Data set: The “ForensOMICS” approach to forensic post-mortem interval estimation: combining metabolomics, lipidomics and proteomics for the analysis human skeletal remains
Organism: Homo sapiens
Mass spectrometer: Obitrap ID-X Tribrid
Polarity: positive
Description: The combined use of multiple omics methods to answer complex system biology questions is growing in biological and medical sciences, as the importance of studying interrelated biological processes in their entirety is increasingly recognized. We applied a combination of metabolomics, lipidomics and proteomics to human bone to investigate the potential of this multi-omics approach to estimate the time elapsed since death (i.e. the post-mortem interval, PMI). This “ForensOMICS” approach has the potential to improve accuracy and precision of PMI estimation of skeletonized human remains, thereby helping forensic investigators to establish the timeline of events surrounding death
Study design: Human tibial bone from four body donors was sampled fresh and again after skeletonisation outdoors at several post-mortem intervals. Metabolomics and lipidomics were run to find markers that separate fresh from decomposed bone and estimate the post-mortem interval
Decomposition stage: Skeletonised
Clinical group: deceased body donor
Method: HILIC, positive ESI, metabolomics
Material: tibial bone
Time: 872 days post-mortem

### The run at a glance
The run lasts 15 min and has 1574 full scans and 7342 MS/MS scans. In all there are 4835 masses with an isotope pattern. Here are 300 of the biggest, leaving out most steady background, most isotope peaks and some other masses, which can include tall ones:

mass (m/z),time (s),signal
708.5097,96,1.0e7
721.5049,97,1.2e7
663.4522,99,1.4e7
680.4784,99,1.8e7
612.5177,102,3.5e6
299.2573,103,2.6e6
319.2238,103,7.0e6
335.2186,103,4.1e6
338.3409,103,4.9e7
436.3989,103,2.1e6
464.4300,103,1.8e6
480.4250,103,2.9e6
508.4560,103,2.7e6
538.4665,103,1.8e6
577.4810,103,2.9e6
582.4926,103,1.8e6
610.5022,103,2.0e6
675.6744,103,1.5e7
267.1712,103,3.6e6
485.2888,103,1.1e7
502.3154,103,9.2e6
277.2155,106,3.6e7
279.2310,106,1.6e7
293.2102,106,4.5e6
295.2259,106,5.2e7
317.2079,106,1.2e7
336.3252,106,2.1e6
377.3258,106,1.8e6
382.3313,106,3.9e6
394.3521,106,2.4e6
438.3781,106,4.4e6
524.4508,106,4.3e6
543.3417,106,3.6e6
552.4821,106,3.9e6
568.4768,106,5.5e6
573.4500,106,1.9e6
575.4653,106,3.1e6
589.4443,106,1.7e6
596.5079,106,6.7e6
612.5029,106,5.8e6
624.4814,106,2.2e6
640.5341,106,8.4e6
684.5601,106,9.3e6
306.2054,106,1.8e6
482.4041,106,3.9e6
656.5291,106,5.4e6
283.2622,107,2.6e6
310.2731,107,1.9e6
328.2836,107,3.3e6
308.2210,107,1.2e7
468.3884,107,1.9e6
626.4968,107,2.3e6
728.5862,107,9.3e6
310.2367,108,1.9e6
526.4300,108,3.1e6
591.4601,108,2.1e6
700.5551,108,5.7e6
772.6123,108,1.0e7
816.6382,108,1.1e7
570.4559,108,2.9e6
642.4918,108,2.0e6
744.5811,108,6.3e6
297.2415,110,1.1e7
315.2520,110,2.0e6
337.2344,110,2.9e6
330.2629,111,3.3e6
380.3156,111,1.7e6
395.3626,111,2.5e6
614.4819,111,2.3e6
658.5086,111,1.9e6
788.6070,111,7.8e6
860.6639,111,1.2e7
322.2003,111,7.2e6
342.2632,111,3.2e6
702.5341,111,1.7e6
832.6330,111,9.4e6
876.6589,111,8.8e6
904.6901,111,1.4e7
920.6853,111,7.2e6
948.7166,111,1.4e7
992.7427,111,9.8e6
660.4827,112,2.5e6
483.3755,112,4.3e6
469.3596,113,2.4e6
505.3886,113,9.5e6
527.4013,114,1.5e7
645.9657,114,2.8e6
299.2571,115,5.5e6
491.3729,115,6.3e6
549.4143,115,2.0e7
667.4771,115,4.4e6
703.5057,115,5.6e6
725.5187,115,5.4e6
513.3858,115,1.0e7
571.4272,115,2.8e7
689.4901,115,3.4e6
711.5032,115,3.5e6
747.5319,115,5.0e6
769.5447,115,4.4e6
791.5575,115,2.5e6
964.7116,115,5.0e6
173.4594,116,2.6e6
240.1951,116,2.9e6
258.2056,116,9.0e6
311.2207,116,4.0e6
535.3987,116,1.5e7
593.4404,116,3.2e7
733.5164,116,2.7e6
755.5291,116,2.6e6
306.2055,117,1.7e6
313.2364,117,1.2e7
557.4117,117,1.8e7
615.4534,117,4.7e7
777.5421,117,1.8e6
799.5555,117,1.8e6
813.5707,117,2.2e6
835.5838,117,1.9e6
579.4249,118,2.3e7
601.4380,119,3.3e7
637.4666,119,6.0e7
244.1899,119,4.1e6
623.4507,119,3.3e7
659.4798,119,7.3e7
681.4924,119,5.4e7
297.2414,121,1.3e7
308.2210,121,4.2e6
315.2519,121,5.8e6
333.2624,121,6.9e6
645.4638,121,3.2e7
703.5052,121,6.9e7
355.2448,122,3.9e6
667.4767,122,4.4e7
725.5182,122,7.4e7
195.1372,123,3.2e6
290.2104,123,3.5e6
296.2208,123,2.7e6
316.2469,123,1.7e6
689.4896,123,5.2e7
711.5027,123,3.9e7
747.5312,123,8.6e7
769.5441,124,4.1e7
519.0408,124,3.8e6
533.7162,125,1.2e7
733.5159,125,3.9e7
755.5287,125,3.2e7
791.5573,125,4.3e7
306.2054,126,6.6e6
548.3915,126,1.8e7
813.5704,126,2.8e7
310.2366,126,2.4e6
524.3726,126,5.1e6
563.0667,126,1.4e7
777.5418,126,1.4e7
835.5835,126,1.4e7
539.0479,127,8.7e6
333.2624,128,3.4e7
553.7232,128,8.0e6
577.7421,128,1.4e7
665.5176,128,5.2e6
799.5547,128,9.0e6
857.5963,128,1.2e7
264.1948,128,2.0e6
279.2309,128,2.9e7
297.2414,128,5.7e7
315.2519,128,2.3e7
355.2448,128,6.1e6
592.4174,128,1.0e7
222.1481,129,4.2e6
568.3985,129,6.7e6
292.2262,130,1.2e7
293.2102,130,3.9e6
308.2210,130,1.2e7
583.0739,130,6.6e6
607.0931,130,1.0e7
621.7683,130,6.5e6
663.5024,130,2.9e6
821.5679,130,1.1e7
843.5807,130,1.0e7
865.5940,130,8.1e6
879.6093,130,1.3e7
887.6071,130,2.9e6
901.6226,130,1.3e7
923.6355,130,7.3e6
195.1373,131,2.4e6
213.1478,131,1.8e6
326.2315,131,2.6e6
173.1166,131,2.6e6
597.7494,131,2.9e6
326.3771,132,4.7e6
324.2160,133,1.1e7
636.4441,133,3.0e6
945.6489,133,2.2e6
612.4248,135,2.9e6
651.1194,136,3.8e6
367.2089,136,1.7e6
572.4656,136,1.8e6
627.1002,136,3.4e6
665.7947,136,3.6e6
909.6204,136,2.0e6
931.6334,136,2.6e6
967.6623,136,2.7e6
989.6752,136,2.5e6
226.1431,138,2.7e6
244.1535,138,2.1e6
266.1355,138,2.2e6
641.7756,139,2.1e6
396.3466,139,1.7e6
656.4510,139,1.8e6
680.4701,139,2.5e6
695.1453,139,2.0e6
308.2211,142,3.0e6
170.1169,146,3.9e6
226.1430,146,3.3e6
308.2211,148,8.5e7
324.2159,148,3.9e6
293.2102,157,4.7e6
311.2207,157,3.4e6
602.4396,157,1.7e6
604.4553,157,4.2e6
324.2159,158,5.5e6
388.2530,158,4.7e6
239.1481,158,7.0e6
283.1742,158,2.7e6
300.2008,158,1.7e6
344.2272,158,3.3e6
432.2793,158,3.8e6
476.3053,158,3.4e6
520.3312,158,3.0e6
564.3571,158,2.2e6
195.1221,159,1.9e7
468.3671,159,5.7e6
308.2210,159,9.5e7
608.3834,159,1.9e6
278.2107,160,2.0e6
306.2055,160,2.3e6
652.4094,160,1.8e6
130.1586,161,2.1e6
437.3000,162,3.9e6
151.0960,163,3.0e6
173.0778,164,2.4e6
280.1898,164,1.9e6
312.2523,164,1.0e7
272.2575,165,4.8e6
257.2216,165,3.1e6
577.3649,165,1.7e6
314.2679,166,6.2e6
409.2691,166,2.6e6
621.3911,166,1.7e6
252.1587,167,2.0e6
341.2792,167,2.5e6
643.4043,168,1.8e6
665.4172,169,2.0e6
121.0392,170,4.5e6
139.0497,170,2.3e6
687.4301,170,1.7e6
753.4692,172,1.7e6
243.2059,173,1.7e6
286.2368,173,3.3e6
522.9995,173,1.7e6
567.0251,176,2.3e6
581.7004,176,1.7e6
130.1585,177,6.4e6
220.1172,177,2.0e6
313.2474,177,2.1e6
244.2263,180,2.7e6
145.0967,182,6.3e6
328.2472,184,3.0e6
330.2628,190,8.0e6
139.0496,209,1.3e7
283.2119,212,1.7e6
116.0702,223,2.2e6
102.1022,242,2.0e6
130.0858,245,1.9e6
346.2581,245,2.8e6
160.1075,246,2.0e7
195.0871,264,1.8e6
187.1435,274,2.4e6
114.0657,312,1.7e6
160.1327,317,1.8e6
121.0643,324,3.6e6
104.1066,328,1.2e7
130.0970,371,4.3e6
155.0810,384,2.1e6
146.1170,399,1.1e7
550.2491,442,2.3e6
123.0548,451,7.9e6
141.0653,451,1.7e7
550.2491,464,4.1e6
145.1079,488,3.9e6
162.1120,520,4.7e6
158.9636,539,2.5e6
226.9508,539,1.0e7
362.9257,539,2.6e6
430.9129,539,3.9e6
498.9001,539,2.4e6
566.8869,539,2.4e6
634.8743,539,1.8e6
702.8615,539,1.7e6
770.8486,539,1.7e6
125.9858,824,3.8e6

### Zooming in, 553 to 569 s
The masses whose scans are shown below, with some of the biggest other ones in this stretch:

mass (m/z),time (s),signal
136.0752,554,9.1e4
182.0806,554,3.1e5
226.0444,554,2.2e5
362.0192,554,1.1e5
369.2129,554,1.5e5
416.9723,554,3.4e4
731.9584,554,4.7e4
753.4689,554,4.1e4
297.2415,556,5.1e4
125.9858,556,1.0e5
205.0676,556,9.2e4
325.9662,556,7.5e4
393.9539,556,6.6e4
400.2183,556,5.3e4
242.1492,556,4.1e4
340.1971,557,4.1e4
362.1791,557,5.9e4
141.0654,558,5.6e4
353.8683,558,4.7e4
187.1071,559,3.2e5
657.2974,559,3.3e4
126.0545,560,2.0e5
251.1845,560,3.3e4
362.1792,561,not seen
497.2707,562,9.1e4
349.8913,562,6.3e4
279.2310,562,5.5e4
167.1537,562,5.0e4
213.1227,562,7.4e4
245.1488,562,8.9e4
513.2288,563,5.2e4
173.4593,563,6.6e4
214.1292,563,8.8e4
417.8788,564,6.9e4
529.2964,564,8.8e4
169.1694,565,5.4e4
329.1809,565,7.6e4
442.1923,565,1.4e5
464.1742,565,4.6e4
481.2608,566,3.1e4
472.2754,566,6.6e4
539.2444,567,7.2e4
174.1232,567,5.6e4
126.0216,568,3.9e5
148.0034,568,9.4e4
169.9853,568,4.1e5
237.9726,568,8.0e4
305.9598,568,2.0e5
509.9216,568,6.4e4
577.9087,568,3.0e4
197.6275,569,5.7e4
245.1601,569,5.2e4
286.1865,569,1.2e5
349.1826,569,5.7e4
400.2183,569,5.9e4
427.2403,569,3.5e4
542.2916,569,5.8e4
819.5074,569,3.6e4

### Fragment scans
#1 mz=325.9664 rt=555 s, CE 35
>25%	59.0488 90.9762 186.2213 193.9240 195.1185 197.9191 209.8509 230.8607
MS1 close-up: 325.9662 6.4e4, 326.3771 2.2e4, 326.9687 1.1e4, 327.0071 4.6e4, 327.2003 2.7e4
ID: Best ion formula, uncertain: C7H10ClKNO9+. This scan alone may not settle the call.

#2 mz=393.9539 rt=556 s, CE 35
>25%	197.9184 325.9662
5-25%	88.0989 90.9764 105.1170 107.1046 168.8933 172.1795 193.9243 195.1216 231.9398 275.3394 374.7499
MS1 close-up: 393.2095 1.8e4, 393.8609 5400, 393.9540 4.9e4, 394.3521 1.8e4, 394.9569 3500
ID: Likely inorganic or metal-containing ion.

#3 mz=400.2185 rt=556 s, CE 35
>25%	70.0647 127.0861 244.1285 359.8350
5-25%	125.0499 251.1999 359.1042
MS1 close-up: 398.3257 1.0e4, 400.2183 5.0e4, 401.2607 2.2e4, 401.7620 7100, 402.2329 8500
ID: Likely formula C17H29N5O6 ([M+H]+, ion C17H30N5O6+). Likely class: Polypeptides. This scan alone may not settle the call.
Annotated peaks:
- 70.0647 C4H8N+
- 127.0861 C6H11N2O+
- 244.1285 C10H18N3O4+
Possible structures for C17H29N5O6 [M+H]+ (probability):
- 18% CC(NC(=O)C1CCCN1C(=O)CNC(=O)C(N)C(C)C)C(=O)NCC(=O)O (in silico)
- 82% none of these

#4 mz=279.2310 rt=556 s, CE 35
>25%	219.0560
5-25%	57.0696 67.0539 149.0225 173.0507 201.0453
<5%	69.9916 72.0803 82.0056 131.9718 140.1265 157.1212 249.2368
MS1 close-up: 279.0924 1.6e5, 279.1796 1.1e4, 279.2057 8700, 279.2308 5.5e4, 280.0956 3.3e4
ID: The ion is C18H31O2+. Another ion of the same compound would help confirm this. The spectrum may be mixed.

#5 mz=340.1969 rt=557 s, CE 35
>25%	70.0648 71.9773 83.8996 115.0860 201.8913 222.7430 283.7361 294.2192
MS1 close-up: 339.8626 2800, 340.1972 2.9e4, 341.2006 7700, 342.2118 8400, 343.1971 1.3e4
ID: The ion is C15H26N5O4+. This scan alone may not settle the call. Some main peaks are unassigned, so the spectrum may be mixed.

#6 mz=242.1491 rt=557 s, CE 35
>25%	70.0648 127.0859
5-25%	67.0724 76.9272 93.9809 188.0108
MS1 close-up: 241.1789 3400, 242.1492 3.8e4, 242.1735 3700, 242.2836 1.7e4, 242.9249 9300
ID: Best ion formula, uncertain: C11H20N3O3+. Likely class: Carboxylic acids and derivatives.
Annotated peaks:
- 70.0648 C4H8N+
- 127.0859 C6H11N2O+

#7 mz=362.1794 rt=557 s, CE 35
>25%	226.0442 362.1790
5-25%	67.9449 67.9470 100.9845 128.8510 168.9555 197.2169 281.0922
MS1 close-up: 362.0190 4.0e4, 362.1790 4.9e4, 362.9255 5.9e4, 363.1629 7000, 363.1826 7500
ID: Best ion formula, uncertain: C15H25N5NaO4+. This scan alone may not settle the call.

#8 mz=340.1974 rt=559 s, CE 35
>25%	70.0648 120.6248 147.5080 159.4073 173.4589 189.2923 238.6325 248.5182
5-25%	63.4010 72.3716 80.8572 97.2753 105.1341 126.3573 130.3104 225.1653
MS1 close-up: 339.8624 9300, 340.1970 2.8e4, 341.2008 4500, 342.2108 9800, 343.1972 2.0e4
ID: The ion is C15H26N5O4+. This scan alone may not settle the call. Some main peaks are unassigned, so the spectrum may be mixed.

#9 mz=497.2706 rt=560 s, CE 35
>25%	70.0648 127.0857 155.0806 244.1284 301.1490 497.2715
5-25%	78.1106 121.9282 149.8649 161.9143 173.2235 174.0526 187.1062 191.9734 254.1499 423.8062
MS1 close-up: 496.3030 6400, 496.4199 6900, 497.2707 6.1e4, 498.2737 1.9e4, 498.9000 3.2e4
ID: Likely formula C22H36N6O7 ([M+H]+, ion C22H37N6O7+). Likely class: Polypeptides. This scan alone may not settle the call.
Annotated peaks:
- 70.0648 C4H8N+
- 127.0857 C6H11N2O+
- 155.0806 C7H11N2O2+
- 174.0526 C8H6N4O+•
- 187.1062 C8H15N2O3+
- 244.1284 C10H18N3O4+
- 254.1499 C14H22O4+•
- 301.1490 C12H21N4O5+
- 497.2715 precursor

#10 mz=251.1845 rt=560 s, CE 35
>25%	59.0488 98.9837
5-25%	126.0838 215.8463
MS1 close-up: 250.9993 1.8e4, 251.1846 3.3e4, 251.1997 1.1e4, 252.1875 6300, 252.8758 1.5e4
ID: Best ion formula, uncertain: C12H27O5+. Some main peaks are unassigned, so the spectrum may be mixed.

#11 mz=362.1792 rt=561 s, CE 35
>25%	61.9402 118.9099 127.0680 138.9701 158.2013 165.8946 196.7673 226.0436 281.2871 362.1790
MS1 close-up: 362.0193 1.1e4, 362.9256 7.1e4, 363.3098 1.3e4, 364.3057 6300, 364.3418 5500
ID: Best ion formula, uncertain: C15H25N5NaO4+. This scan alone may not settle the call. Some main peaks are unassigned, so the spectrum may be mixed.

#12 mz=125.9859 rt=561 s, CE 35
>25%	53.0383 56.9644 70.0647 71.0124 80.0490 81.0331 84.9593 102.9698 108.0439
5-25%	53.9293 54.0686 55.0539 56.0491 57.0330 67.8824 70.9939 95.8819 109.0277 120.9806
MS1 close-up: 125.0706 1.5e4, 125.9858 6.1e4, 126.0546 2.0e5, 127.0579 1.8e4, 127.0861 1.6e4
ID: No annotation. The spectrum may be mixed.

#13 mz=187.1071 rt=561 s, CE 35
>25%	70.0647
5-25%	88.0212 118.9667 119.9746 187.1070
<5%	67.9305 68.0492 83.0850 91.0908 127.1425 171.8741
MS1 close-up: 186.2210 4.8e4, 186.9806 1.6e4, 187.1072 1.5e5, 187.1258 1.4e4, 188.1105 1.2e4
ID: Likely formula C8H14N2O3 ([M+H]+, ion C8H15N2O3+). Likely class: Carboxylic acids and derivatives.
Annotated peaks:
- 70.0647 C4H8N+
- 187.1070 precursor
Possible structures for C8H14N2O3 [M+H]+ (probability):
- 38% H-pro-ala-oh, CC(NC(=O)C1CCCN1)C(=O)O
- 4% Alanyl-proline, CC(N)C(=O)N1CCCC1C(=O)O
- 58% none of these

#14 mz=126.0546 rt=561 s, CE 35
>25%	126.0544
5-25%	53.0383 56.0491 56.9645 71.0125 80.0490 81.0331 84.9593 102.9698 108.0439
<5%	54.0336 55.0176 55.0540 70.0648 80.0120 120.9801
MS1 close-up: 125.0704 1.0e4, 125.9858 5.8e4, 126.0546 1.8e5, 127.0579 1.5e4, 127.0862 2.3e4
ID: The ion is C6H8NO2+. May be an in-source fragment.
Annotated peaks:
- 53.0383 C4H5+ (C2H3NO2 lost)
- 54.0336 C3H4N+ (C3H4O2 lost)
- 55.0176 C3H3O+ (C3H5NO lost)
- 55.0540 C4H7+ (C2HNO2 lost)
- 56.0491 C3H6N+ (C3H2O2 lost)
- 70.0648 C4H8N+ (C2O2 lost)
- 71.0125 C3H3O2+ (C3H5N lost)
- 80.0120 C4H2NO+ (C2H6O lost)
- 80.0490 C5H6N+ (CH2O2 lost)
- 81.0331 C5H5O+ (CH3NO lost)
- 108.0439 C6H6NO+ (H2O lost)
- 126.0544 precursor

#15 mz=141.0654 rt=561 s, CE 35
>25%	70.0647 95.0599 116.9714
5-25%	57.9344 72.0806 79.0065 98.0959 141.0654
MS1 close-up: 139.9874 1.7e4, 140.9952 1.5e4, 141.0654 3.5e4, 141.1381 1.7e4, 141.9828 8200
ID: Likely formula C6H8N2O2 ([M+H]+, ion C6H9N2O2+). The spectrum may be mixed.
Annotated peaks:
- 70.0647 C4H8N+ (C2HNO2 lost)
- 95.0599 C5H7N2+ (CH2O2 lost)
- 141.0654 precursor
Possible structures for C6H8N2O2 [M+H]+ (probability):
- 6% 1-cyanopyrrolidine-2-carboxylic acid, N#CN1CCCC1C(=O)O
- 4% Methylimidazoleacetic acid, Cn1cnc(CC(=O)O)c1
- 90% none of these

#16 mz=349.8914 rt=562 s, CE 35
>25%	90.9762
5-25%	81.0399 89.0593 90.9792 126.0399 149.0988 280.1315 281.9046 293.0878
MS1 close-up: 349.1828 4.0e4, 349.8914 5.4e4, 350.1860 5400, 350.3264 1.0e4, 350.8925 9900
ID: Likely inorganic or metal-containing ion. This scan alone may not settle the call.

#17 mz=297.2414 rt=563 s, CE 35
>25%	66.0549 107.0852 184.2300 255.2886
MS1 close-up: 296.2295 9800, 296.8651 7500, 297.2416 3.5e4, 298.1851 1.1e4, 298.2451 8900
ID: The ion is C18H33O3+. Some main peaks are unassigned, so the spectrum may be mixed.

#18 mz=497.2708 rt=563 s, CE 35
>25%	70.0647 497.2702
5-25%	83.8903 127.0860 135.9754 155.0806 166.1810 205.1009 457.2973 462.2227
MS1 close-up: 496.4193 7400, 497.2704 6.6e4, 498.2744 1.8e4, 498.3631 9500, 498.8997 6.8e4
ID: Likely formula C22H36N6O7 ([M+H]+, ion C22H37N6O7+). Likely class: Polypeptides. This scan alone may not settle the call.
Annotated peaks:
- 70.0647 C4H8N+
- 127.0860 C6H11N2O+
- 155.0806 C7H11N2O2+
- 205.1009 C16H13+
- 497.2702 precursor

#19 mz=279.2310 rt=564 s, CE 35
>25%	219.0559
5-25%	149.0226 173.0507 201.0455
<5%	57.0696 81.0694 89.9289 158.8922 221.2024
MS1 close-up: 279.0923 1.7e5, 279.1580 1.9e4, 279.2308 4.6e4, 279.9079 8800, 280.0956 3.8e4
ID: The ion is C18H31O2+. Another ion of the same compound would help confirm this. The spectrum may be mixed.

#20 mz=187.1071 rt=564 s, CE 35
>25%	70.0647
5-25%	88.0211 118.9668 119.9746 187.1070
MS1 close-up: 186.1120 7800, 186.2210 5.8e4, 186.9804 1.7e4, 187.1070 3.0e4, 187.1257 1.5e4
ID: Likely formula C8H14N2O3 ([M+H]+, ion C8H15N2O3+). Likely class: Carboxylic acids and derivatives.
Annotated peaks:
- 70.0647 C4H8N+
- 187.1070 precursor
Possible structures for C8H14N2O3 [M+H]+ (probability):
- 38% H-pro-ala-oh, CC(NC(=O)C1CCCN1)C(=O)O
- 4% Alanyl-proline, CC(N)C(=O)N1CCCC1C(=O)O
- 58% none of these

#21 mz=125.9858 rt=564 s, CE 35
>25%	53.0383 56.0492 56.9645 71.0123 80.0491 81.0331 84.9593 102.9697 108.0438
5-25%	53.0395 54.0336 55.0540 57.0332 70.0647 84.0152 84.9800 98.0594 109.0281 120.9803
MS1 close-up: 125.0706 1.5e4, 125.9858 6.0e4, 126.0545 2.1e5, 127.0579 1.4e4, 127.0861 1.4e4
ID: No annotation. The spectrum may be mixed.

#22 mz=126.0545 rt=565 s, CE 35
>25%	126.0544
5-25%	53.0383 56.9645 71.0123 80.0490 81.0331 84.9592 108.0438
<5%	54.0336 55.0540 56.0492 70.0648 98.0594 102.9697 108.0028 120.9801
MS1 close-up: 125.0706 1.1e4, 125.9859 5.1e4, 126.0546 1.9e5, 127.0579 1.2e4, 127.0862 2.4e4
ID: Likely formula C6H7NO2 ([M+H]+, ion C6H8NO2+).
Annotated peaks:
- 53.0383 C4H5+ (C2H3NO2 lost)
- 54.0336 C3H4N+ (C3H4O2 lost)
- 55.0540 C4H7+ (C2HNO2 lost)
- 56.0492 C3H6N+ (C3H2O2 lost)
- 70.0648 C4H8N+ (C2O2 lost)
- 71.0123 C3H3O2+ (C3H5N lost)
- 80.0490 C5H6N+ (CH2O2 lost)
- 81.0331 C5H5O+ (CH3NO lost)
- 98.0594 C5H8NO+ (CO lost)
- 108.0438 C6H6NO+ (H2O lost)
- 126.0544 precursor
Possible structures for C6H7NO2 [M+H]+ (probability):
- 9% 7-methyl-4H-1,4-oxazepin-5-one, CC1=CC(=O)NC=CO1
- 6% 2-methyl-4H-1,4-oxazepin-5-one, CC1=CNC(=O)C=CO1
- 4% Cc1occc(=O)c1N (in silico)
- 3% 2-methyl-1,4-oxazepin-6-ol, CC1=CN=CC(O)=CO1
- 3% Cc1c(N)occc1=O (in silico)
- 75% none of these

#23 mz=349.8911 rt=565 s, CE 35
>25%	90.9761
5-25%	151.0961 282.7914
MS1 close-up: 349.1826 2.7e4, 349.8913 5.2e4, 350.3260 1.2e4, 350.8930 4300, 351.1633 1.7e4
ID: Likely inorganic or metal-containing ion. This scan alone may not settle the call.

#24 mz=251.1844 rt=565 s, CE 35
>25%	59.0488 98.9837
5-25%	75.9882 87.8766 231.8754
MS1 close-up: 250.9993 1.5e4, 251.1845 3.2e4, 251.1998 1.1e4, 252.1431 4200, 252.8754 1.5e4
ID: Best ion formula, uncertain: C12H27O5+. This scan alone may not settle the call. Some main peaks are unassigned, so the spectrum may be mixed.

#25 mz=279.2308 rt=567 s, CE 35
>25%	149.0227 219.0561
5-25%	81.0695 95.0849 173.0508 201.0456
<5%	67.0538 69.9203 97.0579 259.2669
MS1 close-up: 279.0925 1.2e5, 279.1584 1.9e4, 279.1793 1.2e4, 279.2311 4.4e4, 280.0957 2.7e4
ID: Best ion formula, uncertain: C18H31O2+. Another ion of the same compound would help confirm this. The spectrum may be mixed.

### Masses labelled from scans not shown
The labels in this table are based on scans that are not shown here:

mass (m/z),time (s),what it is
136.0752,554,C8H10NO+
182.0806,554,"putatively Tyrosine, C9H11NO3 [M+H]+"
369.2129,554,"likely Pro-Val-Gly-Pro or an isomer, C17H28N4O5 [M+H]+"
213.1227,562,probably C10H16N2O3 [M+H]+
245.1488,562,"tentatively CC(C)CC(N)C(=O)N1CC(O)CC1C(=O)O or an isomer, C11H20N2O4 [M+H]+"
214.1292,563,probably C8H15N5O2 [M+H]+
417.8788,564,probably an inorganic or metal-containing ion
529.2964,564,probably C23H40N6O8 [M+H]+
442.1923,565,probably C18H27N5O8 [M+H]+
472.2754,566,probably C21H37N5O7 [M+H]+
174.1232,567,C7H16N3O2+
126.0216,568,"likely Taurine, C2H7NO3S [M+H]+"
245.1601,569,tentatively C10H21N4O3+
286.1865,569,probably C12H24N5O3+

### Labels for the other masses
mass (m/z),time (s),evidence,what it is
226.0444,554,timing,probably [M+2Na-H]+ of the molecule that gives 182.0806 (putatively Tyrosine)
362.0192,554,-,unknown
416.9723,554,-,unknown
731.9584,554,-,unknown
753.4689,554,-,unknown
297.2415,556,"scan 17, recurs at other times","probably C18H33O3+ (the spectrum may be mixed) (perhaps background, or a peak's tail)"
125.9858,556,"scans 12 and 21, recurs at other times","unknown (perhaps background, or a peak's tail)"
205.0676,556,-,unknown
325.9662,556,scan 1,tentatively C7H10ClKNO9+
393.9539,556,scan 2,probably an inorganic or metal-containing ion
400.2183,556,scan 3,probably C17H29N5O6 [M+H]+
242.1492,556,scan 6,tentatively C11H20N3O3+
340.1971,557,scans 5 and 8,probably C15H26N5O4+ (the spectrum may be mixed)
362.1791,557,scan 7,tentatively C15H25N5NaO4+
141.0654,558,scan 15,probably C6H8N2O2 [M+H]+ (the spectrum may be mixed)
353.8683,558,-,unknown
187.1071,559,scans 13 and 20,probably C8H14N2O3 [M+H]+
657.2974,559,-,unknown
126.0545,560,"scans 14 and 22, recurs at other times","probably C6H7NO2 [M+H]+ (perhaps background, or a peak's tail)"
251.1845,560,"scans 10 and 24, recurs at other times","tentatively C12H27O5+ (the spectrum may be mixed) (perhaps background, or a peak's tail)"
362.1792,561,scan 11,"tentatively C15H25N5NaO4+ (the spectrum may be mixed) (not in the survey scan, so doubtful)"
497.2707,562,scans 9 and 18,probably C22H36N6O7 [M+H]+
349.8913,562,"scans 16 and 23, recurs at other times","probably an inorganic or metal-containing ion (perhaps background, or a peak's tail)"
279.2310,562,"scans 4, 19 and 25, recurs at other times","probably C18H31O2+ (the spectrum may be mixed) (perhaps background, or a peak's tail)"
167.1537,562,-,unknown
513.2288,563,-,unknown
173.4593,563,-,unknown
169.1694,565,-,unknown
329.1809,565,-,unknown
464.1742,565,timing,probably [M+Na]+ of the molecule that gives 442.1923 (C18H27N5O8)
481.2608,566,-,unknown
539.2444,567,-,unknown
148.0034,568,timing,probably [M+Na]+ of the molecule that gives 126.0216 (likely Taurine)
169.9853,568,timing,probably [M+2Na-H]+ of the molecule that gives 126.0216 (likely Taurine)
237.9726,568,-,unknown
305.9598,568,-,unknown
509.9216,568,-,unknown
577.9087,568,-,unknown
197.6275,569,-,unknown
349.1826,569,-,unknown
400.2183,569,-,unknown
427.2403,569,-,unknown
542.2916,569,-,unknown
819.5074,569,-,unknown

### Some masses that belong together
- At 554 s, 2 masses probably come from one molecule, putatively Tyrosine (C9H11NO3): 182.0806 [M+H]+ and 226.0444 [M+2Na-H]+.
- At 565 s, 2 masses probably come from one molecule, C18H27N5O8: 442.1923 [M+H]+ and 464.1742 [M+Na]+.
- At 568 s, 3 masses probably come from one molecule, likely Taurine (C2H7NO3S): 126.0216 [M+H]+, 148.0034 [M+Na]+ and 169.9853 [M+2Na-H]+.